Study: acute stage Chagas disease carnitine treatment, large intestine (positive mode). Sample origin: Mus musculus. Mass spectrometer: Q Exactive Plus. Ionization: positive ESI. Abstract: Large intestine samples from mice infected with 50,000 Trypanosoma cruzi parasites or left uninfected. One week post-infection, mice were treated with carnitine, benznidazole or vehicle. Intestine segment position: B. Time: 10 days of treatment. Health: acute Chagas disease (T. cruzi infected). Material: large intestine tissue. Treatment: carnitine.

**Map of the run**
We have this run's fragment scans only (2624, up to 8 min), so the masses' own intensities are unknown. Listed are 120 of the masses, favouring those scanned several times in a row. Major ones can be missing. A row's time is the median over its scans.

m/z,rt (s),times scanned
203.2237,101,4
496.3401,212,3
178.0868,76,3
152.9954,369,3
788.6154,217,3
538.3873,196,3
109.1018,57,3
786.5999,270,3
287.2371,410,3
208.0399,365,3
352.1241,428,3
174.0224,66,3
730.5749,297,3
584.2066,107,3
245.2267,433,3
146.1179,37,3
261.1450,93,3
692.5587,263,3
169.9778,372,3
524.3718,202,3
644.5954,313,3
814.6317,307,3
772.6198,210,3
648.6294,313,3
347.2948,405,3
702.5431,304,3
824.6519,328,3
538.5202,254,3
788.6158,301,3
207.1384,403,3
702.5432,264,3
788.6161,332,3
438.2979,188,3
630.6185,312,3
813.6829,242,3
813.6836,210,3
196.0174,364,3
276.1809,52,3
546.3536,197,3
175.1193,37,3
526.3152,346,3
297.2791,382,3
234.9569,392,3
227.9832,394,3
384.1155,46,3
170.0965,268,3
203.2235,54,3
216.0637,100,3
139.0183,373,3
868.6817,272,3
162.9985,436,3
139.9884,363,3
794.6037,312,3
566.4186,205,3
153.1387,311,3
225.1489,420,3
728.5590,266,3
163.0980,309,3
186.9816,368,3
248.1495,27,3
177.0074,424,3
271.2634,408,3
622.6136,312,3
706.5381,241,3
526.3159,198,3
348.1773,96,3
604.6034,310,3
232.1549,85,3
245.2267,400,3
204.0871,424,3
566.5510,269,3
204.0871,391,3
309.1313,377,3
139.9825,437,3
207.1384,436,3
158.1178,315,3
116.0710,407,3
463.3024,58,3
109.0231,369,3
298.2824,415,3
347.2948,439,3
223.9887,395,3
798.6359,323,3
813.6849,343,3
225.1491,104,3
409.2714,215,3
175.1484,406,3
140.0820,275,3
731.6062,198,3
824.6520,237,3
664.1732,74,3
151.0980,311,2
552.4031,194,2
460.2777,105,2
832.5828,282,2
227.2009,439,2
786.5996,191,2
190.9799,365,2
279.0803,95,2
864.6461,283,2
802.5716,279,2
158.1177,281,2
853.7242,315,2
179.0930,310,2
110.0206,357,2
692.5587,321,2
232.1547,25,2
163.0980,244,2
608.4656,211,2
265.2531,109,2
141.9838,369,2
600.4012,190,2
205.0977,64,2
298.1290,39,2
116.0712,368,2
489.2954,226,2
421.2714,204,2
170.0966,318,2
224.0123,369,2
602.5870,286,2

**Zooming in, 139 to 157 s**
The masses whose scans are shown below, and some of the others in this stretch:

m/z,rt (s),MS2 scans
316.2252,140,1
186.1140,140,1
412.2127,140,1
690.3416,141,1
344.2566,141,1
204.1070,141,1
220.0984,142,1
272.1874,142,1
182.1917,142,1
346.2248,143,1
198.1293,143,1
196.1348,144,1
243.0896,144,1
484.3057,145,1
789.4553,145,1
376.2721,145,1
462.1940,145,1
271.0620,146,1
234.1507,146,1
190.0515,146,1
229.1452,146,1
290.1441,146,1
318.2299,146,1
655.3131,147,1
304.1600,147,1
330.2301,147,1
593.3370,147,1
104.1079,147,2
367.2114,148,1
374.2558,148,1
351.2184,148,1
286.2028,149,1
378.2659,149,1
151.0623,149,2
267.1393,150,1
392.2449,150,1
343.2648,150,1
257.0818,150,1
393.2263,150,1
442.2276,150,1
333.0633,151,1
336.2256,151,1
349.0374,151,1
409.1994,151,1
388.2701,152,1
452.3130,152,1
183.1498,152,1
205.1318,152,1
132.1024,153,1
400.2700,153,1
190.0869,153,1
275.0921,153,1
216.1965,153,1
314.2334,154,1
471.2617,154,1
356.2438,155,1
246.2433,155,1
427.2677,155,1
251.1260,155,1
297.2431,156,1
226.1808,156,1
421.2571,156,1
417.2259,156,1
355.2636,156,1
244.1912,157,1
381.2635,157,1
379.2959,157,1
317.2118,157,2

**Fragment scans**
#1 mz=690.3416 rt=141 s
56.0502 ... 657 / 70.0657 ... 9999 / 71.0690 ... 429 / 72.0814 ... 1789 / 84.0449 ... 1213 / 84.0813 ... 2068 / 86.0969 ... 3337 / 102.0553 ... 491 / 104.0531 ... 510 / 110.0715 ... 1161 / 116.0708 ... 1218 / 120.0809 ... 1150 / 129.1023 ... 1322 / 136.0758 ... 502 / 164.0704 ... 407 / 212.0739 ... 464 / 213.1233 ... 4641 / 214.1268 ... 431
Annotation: The ion is C30H52N5O11S+.

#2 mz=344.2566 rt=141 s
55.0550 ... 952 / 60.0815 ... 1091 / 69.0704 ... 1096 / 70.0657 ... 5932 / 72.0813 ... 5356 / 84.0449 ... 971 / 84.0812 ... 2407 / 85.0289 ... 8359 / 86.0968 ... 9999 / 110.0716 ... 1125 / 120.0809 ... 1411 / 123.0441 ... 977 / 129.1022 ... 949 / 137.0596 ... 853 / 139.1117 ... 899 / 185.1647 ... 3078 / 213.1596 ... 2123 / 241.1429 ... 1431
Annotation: C17H34N3O4+; most likely C17H33N3O4 as [M+H]+. No structure assigned.

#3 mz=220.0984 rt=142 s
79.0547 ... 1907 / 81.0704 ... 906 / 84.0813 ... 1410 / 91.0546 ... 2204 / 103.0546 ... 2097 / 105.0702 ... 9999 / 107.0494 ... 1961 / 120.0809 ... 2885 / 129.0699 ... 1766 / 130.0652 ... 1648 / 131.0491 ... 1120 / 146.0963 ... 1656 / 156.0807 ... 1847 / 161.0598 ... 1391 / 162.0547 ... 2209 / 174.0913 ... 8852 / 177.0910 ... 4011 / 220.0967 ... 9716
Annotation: The ion is C12H14NO3+. Class: Carboxylic acids and derivatives.

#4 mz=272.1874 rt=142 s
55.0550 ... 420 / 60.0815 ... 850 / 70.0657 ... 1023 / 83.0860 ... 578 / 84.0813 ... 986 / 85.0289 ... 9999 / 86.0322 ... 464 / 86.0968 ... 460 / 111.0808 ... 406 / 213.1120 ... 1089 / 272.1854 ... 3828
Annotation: acylcarnitine; CAR 7:1; C14H25NO4; [M+H]+.

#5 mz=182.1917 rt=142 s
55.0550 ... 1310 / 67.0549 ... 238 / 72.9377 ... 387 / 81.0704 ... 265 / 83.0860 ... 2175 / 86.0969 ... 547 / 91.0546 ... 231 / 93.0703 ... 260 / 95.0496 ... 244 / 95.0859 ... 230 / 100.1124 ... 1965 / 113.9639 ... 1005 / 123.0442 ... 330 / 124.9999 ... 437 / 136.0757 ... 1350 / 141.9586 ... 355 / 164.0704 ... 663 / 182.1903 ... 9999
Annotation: The ion is C12H24N+.

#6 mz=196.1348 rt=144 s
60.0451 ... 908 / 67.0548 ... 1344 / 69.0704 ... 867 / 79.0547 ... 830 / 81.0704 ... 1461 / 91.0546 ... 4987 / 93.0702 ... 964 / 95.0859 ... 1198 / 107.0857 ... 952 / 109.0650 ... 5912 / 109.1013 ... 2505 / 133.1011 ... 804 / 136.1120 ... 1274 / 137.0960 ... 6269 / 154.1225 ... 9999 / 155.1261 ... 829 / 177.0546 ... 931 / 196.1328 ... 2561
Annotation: The ion is C11H18NO2+.

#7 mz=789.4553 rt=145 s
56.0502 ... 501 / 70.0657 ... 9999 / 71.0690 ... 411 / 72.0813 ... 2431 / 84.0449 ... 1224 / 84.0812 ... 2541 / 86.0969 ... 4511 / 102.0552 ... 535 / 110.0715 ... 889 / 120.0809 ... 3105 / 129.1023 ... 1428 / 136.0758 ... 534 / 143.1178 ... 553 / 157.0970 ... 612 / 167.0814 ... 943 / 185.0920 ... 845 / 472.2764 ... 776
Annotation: C38H61N8O10+; most likely C38H60N8O10 as [M+H]+. No structure assigned.

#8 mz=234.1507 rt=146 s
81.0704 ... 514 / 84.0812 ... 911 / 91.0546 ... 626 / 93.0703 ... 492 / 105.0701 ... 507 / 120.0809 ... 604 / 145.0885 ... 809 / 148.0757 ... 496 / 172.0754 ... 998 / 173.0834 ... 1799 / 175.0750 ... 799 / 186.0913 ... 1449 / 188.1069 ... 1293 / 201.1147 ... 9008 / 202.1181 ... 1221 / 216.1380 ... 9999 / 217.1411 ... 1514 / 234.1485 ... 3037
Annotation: The ion is C14H20NO2+.

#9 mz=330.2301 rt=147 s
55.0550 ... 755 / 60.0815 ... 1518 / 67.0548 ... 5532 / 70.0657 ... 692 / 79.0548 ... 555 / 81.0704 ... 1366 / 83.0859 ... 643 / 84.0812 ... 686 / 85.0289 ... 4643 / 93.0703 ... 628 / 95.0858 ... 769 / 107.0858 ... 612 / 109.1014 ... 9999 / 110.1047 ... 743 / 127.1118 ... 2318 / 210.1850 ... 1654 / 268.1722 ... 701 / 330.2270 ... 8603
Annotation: The ion is C17H32NO5+.

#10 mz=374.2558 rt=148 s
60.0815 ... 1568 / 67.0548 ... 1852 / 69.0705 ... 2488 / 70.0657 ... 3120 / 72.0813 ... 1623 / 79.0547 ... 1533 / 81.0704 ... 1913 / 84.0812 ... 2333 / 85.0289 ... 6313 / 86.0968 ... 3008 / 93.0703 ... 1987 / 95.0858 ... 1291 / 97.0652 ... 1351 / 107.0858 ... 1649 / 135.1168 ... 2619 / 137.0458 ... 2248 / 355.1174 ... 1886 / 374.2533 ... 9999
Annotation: CAR 12:1;O2, C19H35NO6, [M+H]+; acylcarnitine by its class-specific fragments.

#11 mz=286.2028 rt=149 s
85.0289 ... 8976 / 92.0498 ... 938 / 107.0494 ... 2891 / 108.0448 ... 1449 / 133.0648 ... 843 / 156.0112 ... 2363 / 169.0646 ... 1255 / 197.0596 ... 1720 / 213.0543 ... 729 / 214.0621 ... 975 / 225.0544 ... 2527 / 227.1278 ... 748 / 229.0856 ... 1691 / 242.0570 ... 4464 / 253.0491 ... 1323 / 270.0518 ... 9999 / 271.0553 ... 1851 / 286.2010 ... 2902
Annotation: Level 3: CAR 8:1 | C15H27NO4 | [M+H]+.

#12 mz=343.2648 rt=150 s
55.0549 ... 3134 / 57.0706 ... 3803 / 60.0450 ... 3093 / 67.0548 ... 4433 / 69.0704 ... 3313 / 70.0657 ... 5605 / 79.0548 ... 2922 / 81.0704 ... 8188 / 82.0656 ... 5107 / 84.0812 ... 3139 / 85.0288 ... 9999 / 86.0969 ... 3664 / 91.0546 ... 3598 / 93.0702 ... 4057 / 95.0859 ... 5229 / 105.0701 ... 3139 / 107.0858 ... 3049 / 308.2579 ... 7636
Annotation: Fragments with one fitting formula: 95.0859 C7H11+, 85.0288 C4H5O2+, 82.0656 C5H8N+, 81.0704 C6H9+, 70.0657 C4H8N+. Often a marker: 70.0657 (proline immonium); isomers are possible. Formula: undetermined. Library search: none.

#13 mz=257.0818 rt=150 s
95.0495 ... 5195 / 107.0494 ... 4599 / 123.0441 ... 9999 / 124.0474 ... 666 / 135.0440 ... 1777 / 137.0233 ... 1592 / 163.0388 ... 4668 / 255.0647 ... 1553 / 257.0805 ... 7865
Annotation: C15H12O4, seen as [M+H]+. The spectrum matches Dihydrodaidzein, O=C1c2ccc(O)cc2OCC1c1ccc(O)cc1 (MSI level 2).

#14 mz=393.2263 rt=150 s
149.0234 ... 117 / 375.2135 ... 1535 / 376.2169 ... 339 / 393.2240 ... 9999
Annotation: Tentatively 6-keto-PGF1a, CCCCCC(O)C=CC1C(O)CC(O)C1CC(=O)CCCCC(=O)O (C20H34O6, [M+Na]+). Class: Fatty Acyls.
Ranked candidates for C20H34O6 [M+Na]+: 6-keto-PGF1a, CCCCCC(O)C=CC1C(O)CC(O)C1CC(=O)CCCCC(=O)O (65%) | TXB2, CCCCCC(O)C=CC1OC(O)CC(O)C1CC=CCCCC(=O)O (12%) | 19R-Hydroxy-PGE1, CC(O)CCCC(O)C=CC1C(O)CC(=O)C1CCCCCCC(=O)O (6%) | none of these (17%)

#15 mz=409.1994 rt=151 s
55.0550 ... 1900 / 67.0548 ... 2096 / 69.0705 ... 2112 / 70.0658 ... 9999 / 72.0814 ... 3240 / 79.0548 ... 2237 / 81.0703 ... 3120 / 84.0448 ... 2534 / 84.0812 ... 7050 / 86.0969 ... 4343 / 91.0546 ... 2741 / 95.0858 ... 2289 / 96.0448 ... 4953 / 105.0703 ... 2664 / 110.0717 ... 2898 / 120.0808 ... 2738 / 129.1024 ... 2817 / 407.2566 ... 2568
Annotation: Elutes with scan 14, and the two masses fit one molecule, C20H34O6, as [M+Na]+ there and [M+K]+ here. From this scan alone: Fragments with one fitting formula: 96.0448 C5H6NO+, 86.0969 C5H12N+, 84.0812 C5H10N+, 72.0814 C4H10N+, 70.0658 C4H8N+. Often a marker: 84.0812 (lysine or pipecolate immonium), 70.0658 (proline immonium); isomers are possible. Formula: undetermined. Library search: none.

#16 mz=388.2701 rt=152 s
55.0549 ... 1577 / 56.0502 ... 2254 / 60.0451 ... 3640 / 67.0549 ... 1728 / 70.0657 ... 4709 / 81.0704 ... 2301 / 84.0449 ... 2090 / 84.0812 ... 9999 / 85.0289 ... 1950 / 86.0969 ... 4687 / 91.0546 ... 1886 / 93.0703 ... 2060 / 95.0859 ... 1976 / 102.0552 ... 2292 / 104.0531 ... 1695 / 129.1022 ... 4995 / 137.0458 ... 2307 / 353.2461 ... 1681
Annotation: Appears at about the same time as scan 14, and together they fit one molecule, C20H34O6, as [M+Na]+ there and [M+NH4]+ here. So this ion is probably C20H38NO6+.

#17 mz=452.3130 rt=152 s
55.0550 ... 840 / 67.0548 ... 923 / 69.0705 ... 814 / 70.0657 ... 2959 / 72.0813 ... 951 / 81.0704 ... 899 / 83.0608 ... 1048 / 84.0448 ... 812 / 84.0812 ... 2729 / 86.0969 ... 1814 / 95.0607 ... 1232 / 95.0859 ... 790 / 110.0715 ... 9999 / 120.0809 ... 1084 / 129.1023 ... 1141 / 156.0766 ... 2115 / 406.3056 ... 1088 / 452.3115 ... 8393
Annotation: C24H42N3O5+; most likely C24H41N3O5 as [M+H]+. No structure assigned. A better scan would help confirm this.
Ranked candidates for C24H41N3O5 [M+H]+: O=C(O)CCCCCCCCCCCCCCCCC(=O)NC(Cc1cnc[nH]1)C(=O)O (in silico) (7%) | O=C(CCCCCCCC1OC1CCCCCCCCO)NC(Cc1cnc[nH]1)C(=O)O (in silico) (4%) | none of these (89%)

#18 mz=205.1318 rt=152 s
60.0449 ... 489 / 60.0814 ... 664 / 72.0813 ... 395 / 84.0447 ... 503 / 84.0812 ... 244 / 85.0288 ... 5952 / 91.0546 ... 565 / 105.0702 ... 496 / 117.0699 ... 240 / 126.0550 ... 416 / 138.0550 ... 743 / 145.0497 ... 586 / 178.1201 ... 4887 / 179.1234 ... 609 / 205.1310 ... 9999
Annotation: Neutral losses: HCN to 178.1201. The ion is C10H18N2NaO+. A better scan would help confirm this.

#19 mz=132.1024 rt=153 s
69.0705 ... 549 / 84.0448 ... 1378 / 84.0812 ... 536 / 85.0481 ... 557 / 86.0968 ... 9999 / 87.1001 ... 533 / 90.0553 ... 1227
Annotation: Neutral losses: C3H6 to 90.0553, CH2O2 to 86.0968. [M+H]+ of C6H13NO2; a weak lead is Leucine, CC(C)CC(N)C(=O)O or something close to it.

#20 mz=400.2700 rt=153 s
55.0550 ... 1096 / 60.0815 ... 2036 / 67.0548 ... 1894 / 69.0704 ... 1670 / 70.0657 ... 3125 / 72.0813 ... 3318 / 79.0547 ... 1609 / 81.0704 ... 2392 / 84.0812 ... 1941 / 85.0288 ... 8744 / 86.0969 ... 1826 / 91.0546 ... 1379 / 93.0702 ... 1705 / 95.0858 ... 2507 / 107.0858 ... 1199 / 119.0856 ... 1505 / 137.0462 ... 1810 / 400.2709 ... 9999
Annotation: CAR 14:2;O2, C21H37NO6, [M+H]+; acylcarnitine by its class-specific fragments.

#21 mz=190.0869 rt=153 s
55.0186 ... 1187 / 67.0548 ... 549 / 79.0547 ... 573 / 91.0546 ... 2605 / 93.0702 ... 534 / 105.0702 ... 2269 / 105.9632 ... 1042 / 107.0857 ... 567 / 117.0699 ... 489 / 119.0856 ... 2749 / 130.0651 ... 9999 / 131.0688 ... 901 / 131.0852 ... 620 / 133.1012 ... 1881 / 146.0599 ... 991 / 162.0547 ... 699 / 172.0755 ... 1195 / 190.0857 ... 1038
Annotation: The ion is C11H12NO2+.

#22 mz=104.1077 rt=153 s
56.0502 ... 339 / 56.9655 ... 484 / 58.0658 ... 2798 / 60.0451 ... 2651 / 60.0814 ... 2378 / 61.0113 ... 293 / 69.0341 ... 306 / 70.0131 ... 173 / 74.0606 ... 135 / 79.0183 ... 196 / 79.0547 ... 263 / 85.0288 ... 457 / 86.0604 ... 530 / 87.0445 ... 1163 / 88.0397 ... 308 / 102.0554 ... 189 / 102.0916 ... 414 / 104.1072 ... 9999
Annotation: Neutral losses: C2H6O to 58.0658. Best ion formula, uncertain: C5H14NO+.

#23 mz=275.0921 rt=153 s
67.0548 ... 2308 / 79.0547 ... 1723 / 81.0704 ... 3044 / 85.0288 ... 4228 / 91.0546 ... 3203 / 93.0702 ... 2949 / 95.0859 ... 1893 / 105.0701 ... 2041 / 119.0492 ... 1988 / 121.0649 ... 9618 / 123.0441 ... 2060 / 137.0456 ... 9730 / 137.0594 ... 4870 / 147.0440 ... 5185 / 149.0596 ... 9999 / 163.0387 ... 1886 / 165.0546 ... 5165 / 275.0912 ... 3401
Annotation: Best formula C15H14O5 as [M+H]+; not identified further.

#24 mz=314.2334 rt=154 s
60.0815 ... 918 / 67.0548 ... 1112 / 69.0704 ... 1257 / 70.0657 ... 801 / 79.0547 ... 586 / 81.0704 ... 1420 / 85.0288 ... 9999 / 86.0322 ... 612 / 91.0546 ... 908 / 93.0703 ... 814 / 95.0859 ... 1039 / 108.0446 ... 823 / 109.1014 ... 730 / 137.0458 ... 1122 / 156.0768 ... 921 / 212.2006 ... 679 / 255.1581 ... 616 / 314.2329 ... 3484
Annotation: Lipid: CAR 10:1 (C17H31NO4, [M+H]+).

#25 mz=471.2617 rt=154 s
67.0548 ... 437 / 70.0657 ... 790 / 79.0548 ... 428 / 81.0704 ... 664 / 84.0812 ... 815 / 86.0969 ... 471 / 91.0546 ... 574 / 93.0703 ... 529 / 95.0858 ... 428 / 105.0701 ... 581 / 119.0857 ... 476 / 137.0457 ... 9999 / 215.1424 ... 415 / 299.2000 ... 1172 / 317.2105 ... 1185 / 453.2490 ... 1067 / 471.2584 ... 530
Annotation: Fragments with one fitting formula: 105.0701 C8H9+, 91.0546 C7H7+, 84.0812 C5H10N+, 81.0704 C6H9+, 70.0657 C4H8N+. Tentative formulas, best first: C25H35N4O5+ 0.17; C28H36N2NaO3+ 0.10. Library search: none.

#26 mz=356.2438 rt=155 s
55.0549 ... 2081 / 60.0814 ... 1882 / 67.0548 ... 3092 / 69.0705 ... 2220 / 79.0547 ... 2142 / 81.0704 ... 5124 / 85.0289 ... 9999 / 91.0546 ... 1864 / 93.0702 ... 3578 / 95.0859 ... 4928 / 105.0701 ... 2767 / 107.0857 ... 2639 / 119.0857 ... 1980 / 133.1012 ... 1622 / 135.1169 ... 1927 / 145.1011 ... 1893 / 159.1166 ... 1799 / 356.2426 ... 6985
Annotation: Lipid: CAR 12:2;O (C19H33NO5, [M+H]+).

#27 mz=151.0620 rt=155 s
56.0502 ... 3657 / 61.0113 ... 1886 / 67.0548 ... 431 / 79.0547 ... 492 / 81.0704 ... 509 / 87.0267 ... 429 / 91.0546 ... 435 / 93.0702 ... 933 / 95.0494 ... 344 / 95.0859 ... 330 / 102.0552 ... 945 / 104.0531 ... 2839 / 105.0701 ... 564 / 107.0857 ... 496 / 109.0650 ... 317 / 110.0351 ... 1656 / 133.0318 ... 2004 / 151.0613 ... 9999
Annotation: The ion is C6H7N4O+.

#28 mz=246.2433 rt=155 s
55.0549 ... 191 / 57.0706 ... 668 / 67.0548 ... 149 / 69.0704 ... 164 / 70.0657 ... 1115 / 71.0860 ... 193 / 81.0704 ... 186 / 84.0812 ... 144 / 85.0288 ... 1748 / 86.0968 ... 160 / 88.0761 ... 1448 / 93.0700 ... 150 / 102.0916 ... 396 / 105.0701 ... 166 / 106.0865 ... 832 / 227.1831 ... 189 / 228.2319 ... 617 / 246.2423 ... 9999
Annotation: The ion is C14H32NO2+. Class: Fatty Acyls.

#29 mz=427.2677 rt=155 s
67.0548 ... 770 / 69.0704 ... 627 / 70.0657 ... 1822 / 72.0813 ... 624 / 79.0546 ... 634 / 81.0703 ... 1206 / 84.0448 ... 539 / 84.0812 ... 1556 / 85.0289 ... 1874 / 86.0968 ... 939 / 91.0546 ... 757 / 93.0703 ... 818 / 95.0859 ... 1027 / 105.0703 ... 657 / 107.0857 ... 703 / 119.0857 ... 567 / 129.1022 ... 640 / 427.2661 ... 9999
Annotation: Fragments with one fitting formula: 95.0859 C7H11+, 85.0289 C4H5O2+, 84.0812 C5H10N+, 81.0703 C6H9+, 70.0657 C4H8N+. Often a marker: 84.0812 (lysine or pipecolate immonium), 70.0657 (proline immonium); isomers are possible. Formula: undetermined. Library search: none.

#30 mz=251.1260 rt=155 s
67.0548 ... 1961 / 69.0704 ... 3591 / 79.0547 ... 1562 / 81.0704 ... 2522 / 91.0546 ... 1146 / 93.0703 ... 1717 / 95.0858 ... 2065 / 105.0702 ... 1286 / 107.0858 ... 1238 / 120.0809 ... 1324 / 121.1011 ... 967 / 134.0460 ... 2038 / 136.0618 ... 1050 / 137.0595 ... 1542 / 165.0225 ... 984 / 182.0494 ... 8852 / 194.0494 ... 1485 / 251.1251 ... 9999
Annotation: Fragments with one fitting formula: 95.0858 C7H11+, 93.0703 C7H9+, 81.0704 C6H9+, 69.0704 C5H9+, 67.0548 C5H7+. Formula: undetermined. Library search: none.

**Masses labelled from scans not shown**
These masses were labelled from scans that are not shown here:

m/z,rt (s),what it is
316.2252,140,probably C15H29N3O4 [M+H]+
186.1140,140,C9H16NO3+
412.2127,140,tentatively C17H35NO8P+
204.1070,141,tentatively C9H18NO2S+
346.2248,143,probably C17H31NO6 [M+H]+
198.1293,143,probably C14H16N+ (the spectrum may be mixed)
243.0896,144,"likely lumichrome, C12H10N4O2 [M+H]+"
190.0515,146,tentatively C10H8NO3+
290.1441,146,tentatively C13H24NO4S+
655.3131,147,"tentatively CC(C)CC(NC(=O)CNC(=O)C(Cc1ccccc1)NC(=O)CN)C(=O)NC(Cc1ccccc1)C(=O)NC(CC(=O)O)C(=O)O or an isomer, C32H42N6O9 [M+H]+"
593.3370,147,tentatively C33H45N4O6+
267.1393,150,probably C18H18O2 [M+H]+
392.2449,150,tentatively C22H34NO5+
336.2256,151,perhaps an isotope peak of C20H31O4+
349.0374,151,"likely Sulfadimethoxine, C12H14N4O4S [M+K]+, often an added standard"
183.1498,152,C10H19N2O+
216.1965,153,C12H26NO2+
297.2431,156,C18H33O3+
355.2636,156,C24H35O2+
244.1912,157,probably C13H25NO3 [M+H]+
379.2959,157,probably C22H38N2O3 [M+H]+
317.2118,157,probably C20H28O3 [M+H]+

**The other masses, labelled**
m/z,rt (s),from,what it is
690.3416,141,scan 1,C30H52N5O11S+
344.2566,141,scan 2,probably C17H33N3O4 [M+H]+
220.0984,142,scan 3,C12H14NO3+
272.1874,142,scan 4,"CAR 7:1, C14H25NO4 [M+H]+"
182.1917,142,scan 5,C12H24N+
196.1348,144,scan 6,C11H18NO2+
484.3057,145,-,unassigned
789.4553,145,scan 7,probably C38H60N8O10 [M+H]+
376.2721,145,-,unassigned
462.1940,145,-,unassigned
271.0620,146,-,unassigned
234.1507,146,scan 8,C14H20NO2+
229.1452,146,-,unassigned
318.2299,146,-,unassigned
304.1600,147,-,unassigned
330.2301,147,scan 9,C17H32NO5+
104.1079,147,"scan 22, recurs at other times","tentatively C5H14NO+ (perhaps background, or a peak's tail)"
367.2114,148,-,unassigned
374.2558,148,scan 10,"CAR 12:1;O2, C19H35NO6 [M+H]+"
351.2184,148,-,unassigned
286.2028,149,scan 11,"CAR 8:1, C15H27NO4 [M+H]+"
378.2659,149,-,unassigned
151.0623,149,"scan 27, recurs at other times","probably C6H7N4O+ (perhaps background, or a peak's tail)"
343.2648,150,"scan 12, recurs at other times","unassigned (perhaps background, or a peak's tail)"
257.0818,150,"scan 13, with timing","putatively Dihydrodaidzein, C15H12O4 [M+H]+, though it may just be [M+H-H2O]+ of the molecule that gives 275.0921 (C15H14O5)"
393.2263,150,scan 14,"tentatively 6-keto-PGF1a, C20H34O6 [M+Na]+"
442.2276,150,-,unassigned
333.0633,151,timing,"probably [M+Na]+ of the molecule that gives 349.0374 (likely Sulfadimethoxine), often an added standard"
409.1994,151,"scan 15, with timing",probably [M+K]+ of the molecule that gives 393.2263 (tentatively 6-keto-PGF1a)
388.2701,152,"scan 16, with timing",probably [M+NH4]+ of the molecule that gives 393.2263 (tentatively 6-keto-PGF1a)
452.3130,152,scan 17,probably C24H41N3O5 [M+H]+
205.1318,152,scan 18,probably C10H18N2NaO+
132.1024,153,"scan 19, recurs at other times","tentatively Leucine or an isomer, C6H13NO2 [M+H]+ (perhaps background, or a peak's tail)"
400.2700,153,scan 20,"CAR 14:2;O2, C21H37NO6 [M+H]+"
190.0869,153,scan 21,C11H12NO2+
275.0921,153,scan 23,probably C15H14O5 [M+H]+
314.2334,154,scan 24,"CAR 10:1, C17H31NO4 [M+H]+"
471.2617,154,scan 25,unassigned
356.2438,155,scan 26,"CAR 12:2;O, C19H33NO5 [M+H]+"
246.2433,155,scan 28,C14H32NO2+
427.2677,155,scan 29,unassigned
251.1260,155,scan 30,unassigned
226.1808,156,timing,probably [M+H-H2O]+ of the molecule that gives 244.1912 (C13H25NO3)
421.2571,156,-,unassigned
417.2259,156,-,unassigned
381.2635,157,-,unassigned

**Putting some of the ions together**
- At 150 s, 3 masses probably come from one molecule, tentatively 6-keto-PGF1a (C20H34O6): 393.2263 [M+Na]+, 388.2701 [M+NH4]+ and 409.1994 [M+K]+.
- At 151 s, 2 masses probably come from one molecule, likely Sulfadimethoxine (C12H14N4O4S), often an added standard: 349.0374 [M+K]+ and 333.0633 [M+Na]+.
- At 157 s, 2 masses probably come from one molecule, C13H25NO3: 244.1912 [M+H]+ and 226.1808 [M+H-H2O]+.